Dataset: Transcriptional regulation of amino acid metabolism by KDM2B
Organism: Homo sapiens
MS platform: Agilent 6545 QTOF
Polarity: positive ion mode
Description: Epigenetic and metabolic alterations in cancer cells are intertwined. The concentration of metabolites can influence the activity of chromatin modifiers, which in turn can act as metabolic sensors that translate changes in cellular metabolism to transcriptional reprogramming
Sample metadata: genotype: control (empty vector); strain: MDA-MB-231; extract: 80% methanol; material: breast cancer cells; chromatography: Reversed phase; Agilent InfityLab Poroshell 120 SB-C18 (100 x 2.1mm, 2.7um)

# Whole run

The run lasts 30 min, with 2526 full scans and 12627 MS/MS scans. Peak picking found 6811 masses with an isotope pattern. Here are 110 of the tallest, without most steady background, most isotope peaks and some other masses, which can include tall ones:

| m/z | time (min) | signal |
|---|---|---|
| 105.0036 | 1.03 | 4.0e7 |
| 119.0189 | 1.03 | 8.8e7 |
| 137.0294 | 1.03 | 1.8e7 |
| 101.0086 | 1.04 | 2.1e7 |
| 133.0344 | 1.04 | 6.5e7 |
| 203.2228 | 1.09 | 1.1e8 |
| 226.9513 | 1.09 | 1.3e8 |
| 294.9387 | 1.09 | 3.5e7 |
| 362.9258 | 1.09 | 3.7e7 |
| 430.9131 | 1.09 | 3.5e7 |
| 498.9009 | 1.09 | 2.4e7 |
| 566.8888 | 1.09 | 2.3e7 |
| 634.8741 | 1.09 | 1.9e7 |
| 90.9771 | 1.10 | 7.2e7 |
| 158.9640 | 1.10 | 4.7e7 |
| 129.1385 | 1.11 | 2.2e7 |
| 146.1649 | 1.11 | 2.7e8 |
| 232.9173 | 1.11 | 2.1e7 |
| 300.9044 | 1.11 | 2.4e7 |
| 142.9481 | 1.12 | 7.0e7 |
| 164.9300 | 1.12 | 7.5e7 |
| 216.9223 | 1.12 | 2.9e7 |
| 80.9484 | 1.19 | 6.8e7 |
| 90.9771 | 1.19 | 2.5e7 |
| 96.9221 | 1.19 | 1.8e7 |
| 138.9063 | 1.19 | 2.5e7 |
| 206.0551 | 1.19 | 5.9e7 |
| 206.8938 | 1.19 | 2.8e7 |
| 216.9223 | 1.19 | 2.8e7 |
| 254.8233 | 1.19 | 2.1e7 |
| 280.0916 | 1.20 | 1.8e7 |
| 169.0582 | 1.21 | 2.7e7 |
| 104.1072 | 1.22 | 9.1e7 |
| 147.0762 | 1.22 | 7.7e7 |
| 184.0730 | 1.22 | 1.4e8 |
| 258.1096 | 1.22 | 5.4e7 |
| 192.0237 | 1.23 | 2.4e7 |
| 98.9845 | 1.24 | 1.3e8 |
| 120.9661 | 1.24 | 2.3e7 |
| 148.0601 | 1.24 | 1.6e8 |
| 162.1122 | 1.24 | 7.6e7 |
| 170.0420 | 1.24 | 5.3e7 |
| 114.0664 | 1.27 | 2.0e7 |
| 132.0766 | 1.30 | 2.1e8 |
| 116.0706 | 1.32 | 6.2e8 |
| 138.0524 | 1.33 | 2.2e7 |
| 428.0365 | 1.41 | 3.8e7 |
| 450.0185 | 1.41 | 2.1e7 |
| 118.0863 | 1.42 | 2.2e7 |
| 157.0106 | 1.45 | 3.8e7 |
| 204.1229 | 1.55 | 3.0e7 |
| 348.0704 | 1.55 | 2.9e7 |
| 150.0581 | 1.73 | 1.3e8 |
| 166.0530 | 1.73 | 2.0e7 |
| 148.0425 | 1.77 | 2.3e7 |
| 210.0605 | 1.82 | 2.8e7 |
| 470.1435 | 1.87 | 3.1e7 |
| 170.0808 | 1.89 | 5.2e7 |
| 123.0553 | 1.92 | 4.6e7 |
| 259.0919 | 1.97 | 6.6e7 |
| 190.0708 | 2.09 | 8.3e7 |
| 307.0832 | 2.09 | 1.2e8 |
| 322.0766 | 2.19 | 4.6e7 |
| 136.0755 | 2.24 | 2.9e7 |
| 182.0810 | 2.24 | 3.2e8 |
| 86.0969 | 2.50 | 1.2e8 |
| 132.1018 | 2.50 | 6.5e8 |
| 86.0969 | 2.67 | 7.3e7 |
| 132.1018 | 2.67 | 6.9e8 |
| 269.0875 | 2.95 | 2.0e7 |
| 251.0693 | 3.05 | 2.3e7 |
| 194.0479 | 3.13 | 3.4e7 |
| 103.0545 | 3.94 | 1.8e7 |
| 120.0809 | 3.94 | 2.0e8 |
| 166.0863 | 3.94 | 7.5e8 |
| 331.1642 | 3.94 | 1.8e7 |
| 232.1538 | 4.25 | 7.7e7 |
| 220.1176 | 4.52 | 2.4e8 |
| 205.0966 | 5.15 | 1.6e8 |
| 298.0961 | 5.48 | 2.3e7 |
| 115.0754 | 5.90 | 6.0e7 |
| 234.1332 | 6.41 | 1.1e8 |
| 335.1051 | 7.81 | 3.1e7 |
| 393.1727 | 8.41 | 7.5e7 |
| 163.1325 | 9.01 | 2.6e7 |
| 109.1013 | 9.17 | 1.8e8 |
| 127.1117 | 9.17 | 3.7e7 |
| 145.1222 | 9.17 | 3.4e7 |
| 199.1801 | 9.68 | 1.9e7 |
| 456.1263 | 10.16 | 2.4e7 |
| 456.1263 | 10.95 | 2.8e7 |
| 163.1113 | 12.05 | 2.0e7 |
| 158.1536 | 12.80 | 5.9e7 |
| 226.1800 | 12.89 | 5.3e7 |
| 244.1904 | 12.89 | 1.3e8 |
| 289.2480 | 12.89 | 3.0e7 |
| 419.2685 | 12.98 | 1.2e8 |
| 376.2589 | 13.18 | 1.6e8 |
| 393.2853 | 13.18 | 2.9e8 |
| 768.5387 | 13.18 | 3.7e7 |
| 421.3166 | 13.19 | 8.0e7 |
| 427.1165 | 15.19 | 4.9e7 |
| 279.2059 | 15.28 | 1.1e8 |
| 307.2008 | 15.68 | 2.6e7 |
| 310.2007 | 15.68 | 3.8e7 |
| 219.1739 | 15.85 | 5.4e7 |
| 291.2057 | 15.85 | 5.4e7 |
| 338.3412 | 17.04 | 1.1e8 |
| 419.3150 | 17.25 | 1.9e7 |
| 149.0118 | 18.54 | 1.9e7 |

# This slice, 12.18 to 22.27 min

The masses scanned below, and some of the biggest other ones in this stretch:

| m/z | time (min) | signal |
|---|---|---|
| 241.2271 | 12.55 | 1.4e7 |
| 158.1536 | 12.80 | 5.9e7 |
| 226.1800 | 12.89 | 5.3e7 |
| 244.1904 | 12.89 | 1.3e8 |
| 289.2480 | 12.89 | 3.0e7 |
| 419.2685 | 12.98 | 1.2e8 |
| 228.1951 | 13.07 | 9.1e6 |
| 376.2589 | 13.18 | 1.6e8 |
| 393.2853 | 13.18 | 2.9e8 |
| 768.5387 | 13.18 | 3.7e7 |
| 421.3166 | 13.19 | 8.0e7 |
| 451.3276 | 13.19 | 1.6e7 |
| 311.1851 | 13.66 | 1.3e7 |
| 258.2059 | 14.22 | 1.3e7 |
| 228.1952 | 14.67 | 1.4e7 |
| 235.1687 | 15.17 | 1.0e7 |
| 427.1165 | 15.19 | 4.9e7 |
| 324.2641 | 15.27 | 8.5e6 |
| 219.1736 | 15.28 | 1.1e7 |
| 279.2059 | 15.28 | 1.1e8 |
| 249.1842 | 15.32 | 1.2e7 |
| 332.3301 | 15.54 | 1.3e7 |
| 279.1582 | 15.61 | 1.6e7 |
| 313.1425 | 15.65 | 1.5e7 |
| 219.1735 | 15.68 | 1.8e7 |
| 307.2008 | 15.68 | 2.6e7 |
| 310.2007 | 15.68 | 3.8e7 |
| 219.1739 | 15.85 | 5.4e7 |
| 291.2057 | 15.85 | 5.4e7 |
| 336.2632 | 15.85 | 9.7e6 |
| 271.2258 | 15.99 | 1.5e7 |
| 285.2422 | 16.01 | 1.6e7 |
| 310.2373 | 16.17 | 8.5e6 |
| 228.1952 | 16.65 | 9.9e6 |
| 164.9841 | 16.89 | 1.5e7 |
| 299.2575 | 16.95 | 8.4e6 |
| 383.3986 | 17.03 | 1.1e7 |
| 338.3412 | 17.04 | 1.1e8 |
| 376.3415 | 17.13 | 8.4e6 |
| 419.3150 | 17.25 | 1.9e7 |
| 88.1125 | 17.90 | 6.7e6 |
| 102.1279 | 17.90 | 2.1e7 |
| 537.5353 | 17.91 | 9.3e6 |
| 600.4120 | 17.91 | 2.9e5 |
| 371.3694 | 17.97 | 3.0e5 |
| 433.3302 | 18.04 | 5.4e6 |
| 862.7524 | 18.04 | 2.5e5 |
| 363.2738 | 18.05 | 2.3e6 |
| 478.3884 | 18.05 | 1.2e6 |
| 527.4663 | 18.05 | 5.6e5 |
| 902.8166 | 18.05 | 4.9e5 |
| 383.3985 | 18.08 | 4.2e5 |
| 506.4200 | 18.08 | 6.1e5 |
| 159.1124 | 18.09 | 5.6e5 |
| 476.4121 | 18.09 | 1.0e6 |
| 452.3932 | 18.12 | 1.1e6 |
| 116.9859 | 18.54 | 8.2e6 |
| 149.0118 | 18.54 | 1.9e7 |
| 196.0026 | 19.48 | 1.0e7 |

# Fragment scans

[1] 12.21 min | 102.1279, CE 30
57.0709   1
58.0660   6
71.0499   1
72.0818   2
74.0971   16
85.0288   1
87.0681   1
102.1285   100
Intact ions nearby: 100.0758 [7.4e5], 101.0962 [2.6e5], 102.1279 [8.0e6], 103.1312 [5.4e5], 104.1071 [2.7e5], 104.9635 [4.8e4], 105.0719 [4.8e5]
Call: Likely Triethylamine, CCN(CC)CC (C6H15N, [M+H]+). (p = 0.77). Class: Organonitrogen compounds.
Assigned peaks:
102.1285 C6H16N+ (precursor)
74.0971 C4H12N+
72.0818 C4H10N+
58.0660 C3H8N+
57.0709 C4H9+
Possible structures for C6H15N [M+H]+ (probability):
Triethylamine, CCN(CC)CC, p=0.77
not listed, p=0.23

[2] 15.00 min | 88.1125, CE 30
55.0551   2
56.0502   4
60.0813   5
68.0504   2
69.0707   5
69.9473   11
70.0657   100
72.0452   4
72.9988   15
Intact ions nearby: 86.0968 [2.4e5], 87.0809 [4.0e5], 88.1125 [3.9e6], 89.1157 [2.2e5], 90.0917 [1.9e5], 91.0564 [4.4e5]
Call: By mass alone: 60.0813 C3H10N+. No formula scored well. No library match.

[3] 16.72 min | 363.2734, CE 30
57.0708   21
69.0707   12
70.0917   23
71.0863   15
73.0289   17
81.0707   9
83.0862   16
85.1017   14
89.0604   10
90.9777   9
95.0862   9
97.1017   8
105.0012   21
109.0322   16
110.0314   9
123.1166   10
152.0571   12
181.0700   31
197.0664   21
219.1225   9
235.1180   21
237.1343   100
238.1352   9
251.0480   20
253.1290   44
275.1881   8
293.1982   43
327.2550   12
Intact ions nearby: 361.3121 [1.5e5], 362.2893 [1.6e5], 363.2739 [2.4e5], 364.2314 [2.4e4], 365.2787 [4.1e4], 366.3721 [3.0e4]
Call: Best ion formula, uncertain: C19H39O6+. The call may need more than this one scan. (p = 0.58).
Assigned peaks:
327.2550 C19H35O4+
237.1343 C10H21O6+
235.1180 C10H19O6+
219.1225 C10H19O5+
123.1166 C9H15+
97.1017 C7H13+
95.0862 C7H11+
89.0604 C4H9O2+
85.1017 C6H13+
83.0862 C6H11+
81.0707 C6H9+
73.0289 C3H5O2+
71.0863 C5H11+
69.0707 C5H9+
57.0708 C4H9+

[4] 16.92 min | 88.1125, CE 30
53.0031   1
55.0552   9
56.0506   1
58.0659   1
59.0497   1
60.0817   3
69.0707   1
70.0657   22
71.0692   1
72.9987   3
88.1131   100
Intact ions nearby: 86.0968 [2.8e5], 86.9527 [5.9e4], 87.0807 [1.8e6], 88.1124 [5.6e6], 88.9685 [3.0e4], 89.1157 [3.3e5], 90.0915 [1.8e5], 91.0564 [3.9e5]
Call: Losses from the precursor: C2H4 to 60.0817. No formula scored well. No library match.

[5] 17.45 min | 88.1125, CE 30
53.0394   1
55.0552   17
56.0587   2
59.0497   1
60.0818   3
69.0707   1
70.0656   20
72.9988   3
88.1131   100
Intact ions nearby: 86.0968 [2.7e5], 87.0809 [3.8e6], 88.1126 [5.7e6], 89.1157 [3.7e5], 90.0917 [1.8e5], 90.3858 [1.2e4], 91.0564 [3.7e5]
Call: Losses from the precursor: C2H4 to 60.0818. No formula scored well. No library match.

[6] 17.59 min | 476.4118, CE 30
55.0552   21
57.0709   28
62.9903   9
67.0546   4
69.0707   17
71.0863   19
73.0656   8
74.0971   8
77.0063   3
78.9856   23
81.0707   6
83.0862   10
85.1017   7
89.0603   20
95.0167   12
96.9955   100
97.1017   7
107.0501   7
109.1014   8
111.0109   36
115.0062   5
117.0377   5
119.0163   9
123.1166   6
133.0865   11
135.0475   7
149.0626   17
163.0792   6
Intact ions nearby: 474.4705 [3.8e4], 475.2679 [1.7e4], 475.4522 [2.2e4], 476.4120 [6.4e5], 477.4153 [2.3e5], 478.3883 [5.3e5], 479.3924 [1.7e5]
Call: By mass alone: 133.0865 C6H13O3+, 109.1014 C8H13+, 97.1017 C7H13+, 89.0603 C4H9O2+, 85.1017 C6H13+, 83.0862 C6H11+, 81.0707 C6H9+, 74.0971 C4H12N+, 73.0656 C4H9O+, 71.0863 C5H11+, 69.0707 C5H9+. Often a marker: 89.0603 (polyethylene glycol unit); isomers are possible. No formula scored well. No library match.

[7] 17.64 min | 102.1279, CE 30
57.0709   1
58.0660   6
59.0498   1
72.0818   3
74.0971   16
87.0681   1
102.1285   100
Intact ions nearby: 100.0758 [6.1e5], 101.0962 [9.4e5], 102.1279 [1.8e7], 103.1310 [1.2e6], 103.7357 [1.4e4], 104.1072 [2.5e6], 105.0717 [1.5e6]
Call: Likely Triethylamine, CCN(CC)CC (C6H15N, [M+H]+). (p = 0.77). Class: Organonitrogen compounds.
Assigned peaks:
102.1285 C6H16N+ (precursor)
74.0971 C4H12N+
72.0818 C4H10N+
58.0660 C3H8N+
57.0709 C4H9+
Possible structures for C6H15N [M+H]+ (probability):
Triethylamine, CCN(CC)CC, p=0.77
not listed, p=0.23

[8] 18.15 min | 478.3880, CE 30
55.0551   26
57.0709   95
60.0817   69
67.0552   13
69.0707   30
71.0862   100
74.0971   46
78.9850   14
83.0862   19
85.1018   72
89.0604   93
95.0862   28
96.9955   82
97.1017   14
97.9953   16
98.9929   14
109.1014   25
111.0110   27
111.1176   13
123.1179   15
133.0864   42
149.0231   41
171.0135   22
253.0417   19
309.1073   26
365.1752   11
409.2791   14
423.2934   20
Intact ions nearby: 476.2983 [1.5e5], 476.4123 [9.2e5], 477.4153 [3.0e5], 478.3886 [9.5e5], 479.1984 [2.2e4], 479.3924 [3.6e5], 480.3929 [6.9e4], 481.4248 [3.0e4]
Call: By mass alone: 133.0864 C6H13O3+, 123.1179 C9H15+, 111.1176 C8H15+, 109.1014 C8H13+, 97.1017 C7H13+, 95.0862 C7H11+, 89.0604 C4H9O2+, 85.1018 C6H13+, 83.0862 C6H11+, 74.0971 C4H12N+, 71.0862 C5H11+, 69.0707 C5H9+. Often a marker: 133.0864 (polyethylene glycol unit), 89.0604 (polyethylene glycol unit); isomers are possible. No formula scored well. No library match.

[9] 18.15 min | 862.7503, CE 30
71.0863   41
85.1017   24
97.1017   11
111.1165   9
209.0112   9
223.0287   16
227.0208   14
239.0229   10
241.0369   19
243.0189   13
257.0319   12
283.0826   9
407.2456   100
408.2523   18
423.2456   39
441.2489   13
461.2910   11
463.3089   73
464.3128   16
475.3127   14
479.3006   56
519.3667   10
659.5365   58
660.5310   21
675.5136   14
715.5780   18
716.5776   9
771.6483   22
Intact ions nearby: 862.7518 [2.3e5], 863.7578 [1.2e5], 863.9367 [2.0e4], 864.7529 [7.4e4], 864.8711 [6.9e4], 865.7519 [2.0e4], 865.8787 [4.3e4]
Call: By mass alone: 97.1017 C7H13+, 85.1017 C6H13+, 71.0863 C5H11+. No formula scored well. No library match.

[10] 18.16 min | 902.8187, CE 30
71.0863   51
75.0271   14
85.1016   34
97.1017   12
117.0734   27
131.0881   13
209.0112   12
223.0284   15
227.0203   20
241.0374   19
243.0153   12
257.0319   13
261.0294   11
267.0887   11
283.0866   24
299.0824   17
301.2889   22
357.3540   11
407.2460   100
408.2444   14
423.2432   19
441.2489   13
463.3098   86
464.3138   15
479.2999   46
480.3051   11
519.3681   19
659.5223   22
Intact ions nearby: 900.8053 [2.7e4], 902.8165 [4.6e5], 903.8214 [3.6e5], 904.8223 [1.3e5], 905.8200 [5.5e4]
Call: By mass alone: 97.1017 C7H13+, 85.1016 C6H13+, 71.0863 C5H11+. No formula scored well. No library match.

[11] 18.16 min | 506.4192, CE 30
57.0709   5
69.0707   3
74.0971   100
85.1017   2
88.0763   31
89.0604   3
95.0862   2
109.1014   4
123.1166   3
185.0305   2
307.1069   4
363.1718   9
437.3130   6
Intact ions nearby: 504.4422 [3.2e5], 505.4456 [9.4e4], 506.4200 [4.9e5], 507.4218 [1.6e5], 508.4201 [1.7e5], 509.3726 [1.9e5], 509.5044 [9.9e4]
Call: Best ion formula, uncertain: C31H56NO4+. The call may need more than this one scan. (p = 0.71).
Assigned peaks:
57.0709 C4H9+

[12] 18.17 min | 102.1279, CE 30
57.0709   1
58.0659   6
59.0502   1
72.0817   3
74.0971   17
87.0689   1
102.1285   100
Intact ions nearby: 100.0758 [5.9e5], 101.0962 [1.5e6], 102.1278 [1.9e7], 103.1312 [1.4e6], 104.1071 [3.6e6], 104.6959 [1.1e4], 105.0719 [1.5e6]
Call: Likely Triethylamine, CCN(CC)CC (C6H15N, [M+H]+). (p = 0.77). Class: Organonitrogen compounds.
Assigned peaks:
102.1285 C6H16N+ (precursor)
74.0971 C4H12N+
72.0817 C4H10N+
58.0659 C3H8N+
Possible structures for C6H15N [M+H]+ (probability):
Triethylamine, CCN(CC)CC, p=0.77
not listed, p=0.23

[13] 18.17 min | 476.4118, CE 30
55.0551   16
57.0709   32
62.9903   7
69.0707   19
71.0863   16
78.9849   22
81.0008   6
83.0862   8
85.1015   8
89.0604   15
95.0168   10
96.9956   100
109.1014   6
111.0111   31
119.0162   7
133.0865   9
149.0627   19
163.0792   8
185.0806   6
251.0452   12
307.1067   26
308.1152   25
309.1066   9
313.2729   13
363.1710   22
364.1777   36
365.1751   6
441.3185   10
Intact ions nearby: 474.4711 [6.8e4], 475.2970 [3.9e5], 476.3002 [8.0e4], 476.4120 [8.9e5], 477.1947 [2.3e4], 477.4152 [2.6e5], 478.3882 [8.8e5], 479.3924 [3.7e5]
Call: By mass alone: 133.0865 C6H13O3+, 109.1014 C8H13+, 89.0604 C4H9O2+, 85.1015 C6H13+, 83.0862 C6H11+, 71.0863 C5H11+, 69.0707 C5H9+. Often a marker: 89.0604 (polyethylene glycol unit); isomers are possible. No formula scored well. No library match.

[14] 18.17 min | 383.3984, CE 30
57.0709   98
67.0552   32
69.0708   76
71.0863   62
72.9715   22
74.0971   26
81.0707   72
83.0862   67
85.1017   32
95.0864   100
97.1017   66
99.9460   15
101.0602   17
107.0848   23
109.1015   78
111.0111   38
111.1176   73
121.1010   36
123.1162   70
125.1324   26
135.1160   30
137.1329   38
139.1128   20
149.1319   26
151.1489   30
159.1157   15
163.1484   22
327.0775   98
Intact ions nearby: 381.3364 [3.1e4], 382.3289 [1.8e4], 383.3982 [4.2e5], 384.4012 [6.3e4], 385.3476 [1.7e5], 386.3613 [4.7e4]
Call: A weak lead: FA 24:1 amide, C24H47NO, [M+NH4]+. Another ion of the same compound would help confirm this. (p = 0.56).
Assigned peaks:
163.1484 C12H19+
151.1489 C11H19+
139.1128 C9H15O+
137.1329 C10H17+
125.1324 C9H17+
121.1010 C9H13+
111.1176 C8H15+
109.1015 C8H13+
97.1017 C7H13+
95.0864 C7H11+
85.1017 C6H13+
83.0862 C6H11+
81.0707 C6H9+
74.0971 C4H12N+
71.0863 C5H11+
69.0708 C5H9+
67.0552 C5H7+
57.0709 C4H9+

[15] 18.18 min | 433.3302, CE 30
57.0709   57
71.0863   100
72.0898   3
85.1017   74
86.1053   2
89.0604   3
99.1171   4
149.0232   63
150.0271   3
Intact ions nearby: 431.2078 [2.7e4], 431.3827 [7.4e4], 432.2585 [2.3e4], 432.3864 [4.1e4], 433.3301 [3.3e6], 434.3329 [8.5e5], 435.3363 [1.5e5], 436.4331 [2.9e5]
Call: Ion C27H45O4+, likely [M+H]+ of C27H44O4; structure open. (p = 0.92). Class: Benzene and substituted derivatives.
Assigned peaks:
149.0232 C8H5O3+
85.1017 C6H13+
71.0863 C5H11+
57.0709 C4H9+
Possible structures for C27H44O4 [M+H]+ (probability):
CC(C)CCCCCCCOC(=O)c1ccccc1C(=O)OCCCCCCC(C)C, p=0.14
2-O-decyl 1-O-nonyl benzene-1,2-dicarboxylate, CCCCCCCCCCOC(=O)c1ccccc1C(=O)OCCCCCCCCC, p=0.09
not listed, p=0.77

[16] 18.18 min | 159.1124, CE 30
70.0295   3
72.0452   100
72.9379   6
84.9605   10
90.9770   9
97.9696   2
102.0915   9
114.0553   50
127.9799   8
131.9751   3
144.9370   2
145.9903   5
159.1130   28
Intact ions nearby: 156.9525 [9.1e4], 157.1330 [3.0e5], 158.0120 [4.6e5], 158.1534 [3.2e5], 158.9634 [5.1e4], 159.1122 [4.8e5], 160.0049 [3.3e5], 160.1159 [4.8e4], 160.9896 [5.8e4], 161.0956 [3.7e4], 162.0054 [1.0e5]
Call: Tentatively N,N-dimethylmorpholine-4-carboxamide, CN(C)C(=O)N1CCOCC1 (C7H14N2O2, [M+H]+). (p = 0.55).
Assigned peaks:
159.1130 C7H15N2O2+ (precursor)
114.0553 C5H8NO2+
102.0915 C5H12NO+
72.0452 C3H6NO+
Possible structures for C7H14N2O2 [M+H]+ (probability):
N,N-dimethylmorpholine-4-carboxamide, CN(C)C(=O)N1CCOCC1, p=0.55
not listed, p=0.45

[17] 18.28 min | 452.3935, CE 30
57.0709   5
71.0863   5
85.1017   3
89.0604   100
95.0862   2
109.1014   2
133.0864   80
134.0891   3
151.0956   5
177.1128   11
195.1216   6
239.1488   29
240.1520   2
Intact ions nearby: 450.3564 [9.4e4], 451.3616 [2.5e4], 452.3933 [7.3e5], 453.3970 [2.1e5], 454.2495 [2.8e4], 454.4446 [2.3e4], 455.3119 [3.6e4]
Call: [M+NH4]+ of C24H50O6; probably CCCCCCCCCCCCCCOCCOCCOCCOCCOCCO or a near isomer. (p = 0.74). Class: Organooxygen compounds.
Assigned peaks:
239.1488 C10H23O6+
71.0863 C5H11+
57.0709 C4H9+

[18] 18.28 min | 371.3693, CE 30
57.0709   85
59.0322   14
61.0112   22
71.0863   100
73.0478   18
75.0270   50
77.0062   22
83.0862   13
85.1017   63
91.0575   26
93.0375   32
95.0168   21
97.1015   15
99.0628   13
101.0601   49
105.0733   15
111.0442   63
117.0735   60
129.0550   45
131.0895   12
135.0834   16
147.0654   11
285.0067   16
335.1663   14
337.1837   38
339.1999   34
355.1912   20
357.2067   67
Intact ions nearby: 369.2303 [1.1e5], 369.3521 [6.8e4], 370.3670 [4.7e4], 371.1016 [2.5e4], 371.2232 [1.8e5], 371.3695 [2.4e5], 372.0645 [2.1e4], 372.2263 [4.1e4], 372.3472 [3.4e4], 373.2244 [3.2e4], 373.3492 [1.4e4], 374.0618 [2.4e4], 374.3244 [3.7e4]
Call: By mass alone: 129.0550 C6H9O3+, 111.0442 C6H7O2+, 101.0601 C5H9O2+, 97.1015 C7H13+, 85.1017 C6H13+, 83.0862 C6H11+, 71.0863 C5H11+. No formula scored well. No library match.

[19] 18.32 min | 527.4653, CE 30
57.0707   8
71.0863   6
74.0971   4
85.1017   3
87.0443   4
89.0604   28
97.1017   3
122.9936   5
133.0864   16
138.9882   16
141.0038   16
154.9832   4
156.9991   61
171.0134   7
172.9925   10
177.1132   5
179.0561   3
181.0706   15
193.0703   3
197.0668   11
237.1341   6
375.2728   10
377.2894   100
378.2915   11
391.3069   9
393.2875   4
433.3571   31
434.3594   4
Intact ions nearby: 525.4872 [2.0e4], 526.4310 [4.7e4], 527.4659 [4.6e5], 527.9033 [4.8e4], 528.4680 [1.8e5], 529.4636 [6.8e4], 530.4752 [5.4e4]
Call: By mass alone: 133.0864 C6H13O3+, 89.0604 C4H9O2+, 71.0863 C5H11+. Often a marker: 133.0864 (polyethylene glycol unit), 89.0604 (polyethylene glycol unit); isomers are possible. No formula scored well. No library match.

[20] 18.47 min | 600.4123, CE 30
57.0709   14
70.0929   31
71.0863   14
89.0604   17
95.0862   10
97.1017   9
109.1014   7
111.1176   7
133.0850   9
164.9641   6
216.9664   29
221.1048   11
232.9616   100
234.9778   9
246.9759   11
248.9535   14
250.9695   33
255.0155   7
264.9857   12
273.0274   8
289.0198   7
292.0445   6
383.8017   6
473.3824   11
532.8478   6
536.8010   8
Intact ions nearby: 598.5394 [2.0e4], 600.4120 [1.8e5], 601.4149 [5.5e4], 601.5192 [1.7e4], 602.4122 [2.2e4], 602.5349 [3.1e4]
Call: By mass alone: 111.1176 C8H15+, 109.1014 C8H13+, 97.1017 C7H13+, 95.0862 C7H11+, 89.0604 C4H9O2+, 71.0863 C5H11+. Often a marker: 89.0604 (polyethylene glycol unit); isomers are possible. No formula scored well. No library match.

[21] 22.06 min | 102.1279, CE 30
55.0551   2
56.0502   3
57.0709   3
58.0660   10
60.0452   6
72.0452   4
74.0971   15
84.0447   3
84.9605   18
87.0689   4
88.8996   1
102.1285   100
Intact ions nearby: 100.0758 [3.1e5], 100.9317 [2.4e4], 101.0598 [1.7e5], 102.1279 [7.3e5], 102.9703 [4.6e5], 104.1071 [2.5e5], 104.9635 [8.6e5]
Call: Best ion formula, uncertain: C6H16N+.

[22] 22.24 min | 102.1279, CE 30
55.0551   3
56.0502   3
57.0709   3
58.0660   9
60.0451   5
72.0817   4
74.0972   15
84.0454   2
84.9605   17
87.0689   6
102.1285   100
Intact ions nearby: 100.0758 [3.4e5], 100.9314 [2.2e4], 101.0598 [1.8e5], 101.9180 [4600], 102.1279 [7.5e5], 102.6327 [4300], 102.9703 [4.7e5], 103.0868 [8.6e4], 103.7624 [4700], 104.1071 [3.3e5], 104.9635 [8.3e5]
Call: Best ion formula, uncertain: C6H16N+. (p = 0.66). Class: Organonitrogen compounds.
Assigned peaks:
102.1285 C6H16N+ (precursor)
74.0972 C4H12N+
72.0817 C4H10N+
58.0660 C3H8N+
57.0709 C4H9+
55.0551 C4H7+
Possible structures for C6H15N [M+H]+ (probability):
Triethylamine, CCN(CC)CC, p=0.39
not listed, p=0.61

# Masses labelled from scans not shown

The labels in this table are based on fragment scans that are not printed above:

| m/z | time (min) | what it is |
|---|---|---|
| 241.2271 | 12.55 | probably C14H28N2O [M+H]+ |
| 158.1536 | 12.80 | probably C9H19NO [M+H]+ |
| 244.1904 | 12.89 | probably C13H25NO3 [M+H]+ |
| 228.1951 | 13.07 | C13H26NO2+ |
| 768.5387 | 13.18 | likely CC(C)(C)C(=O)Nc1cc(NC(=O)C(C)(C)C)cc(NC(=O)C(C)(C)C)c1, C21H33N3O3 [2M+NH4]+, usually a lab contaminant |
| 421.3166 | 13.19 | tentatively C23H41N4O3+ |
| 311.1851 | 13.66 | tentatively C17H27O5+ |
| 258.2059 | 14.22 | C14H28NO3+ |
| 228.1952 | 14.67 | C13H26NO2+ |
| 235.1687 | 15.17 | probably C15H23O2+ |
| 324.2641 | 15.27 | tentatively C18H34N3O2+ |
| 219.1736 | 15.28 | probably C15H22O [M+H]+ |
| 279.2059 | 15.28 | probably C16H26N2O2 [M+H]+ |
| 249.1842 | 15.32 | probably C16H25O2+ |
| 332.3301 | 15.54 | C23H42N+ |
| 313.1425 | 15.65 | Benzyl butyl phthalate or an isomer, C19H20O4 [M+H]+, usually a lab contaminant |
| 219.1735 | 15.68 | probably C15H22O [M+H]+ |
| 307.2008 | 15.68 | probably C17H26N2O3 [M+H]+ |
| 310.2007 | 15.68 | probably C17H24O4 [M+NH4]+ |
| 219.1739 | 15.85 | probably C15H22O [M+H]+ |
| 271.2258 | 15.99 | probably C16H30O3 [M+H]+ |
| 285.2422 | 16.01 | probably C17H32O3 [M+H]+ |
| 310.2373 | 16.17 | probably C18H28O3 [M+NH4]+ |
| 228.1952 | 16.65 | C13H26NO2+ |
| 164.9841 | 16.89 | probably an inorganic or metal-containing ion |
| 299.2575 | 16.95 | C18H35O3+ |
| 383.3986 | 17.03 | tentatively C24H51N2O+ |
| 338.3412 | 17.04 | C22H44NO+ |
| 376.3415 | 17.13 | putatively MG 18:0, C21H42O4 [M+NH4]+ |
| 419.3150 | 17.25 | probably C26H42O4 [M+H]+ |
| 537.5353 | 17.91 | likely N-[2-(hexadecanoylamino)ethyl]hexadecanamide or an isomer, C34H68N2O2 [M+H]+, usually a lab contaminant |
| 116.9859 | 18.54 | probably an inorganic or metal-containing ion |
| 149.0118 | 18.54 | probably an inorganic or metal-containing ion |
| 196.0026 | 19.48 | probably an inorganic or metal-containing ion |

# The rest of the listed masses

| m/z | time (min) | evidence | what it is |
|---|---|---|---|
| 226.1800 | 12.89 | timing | probably [M+H-H2O]+ of the molecule that gives 244.1904 (C13H25NO3) |
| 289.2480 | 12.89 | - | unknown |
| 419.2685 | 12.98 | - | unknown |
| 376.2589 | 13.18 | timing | probably [M+H]+ of the molecule that gives 768.5387 (C21H33N3O3), usually a lab contaminant |
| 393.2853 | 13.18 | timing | probably [M+NH4]+ of the molecule that gives 768.5387 (C21H33N3O3), usually a lab contaminant |
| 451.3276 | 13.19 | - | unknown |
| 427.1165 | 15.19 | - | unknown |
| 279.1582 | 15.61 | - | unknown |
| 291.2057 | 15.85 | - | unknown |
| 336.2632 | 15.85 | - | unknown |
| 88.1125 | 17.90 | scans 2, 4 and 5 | unknown |
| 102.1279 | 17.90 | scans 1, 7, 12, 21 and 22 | likely Triethylamine, C6H15N [M+H]+, usually a lab contaminant |
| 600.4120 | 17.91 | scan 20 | unknown |
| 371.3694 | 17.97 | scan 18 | unknown |
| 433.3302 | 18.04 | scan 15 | probably C27H44O4 [M+H]+ |
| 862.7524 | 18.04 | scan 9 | unknown |
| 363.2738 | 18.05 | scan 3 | tentatively C19H39O6+ |
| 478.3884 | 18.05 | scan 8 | unknown |
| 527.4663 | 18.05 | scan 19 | unknown |
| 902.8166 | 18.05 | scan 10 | unknown |
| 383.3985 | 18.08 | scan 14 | tentatively FA 24:1 amide, C24H47NO [M+NH4]+, usually a lab contaminant |
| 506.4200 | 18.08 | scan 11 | tentatively C31H56NO4+ |
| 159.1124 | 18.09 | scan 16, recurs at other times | tentatively N,N-dimethylmorpholine-4-carboxamide, C7H14N2O2 [M+H]+ (perhaps background, or a peak's tail) |
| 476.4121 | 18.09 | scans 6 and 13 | unknown |
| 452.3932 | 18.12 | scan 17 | likely CCCCCCCCCCCCCCOCCOCCOCCOCCOCCO or an isomer, C24H50O6 [M+NH4]+, usually a lab contaminant |

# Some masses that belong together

- At 12.89 min, 2 masses probably come from one molecule, C13H25NO3: 244.1904 [M+H]+ and 226.1800 [M+H-H2O]+.
- At 13.18 min, 3 masses probably come from one molecule, likely CC(C)(C)C(=O)Nc1cc(NC(=O)C(C)(C)C)cc(NC(=O)C(C)(C)C)c1 (C21H33N3O3), usually a lab contaminant: 768.5387 [2M+NH4]+, 376.2589 [M+H]+ and 393.2853 [M+NH4]+.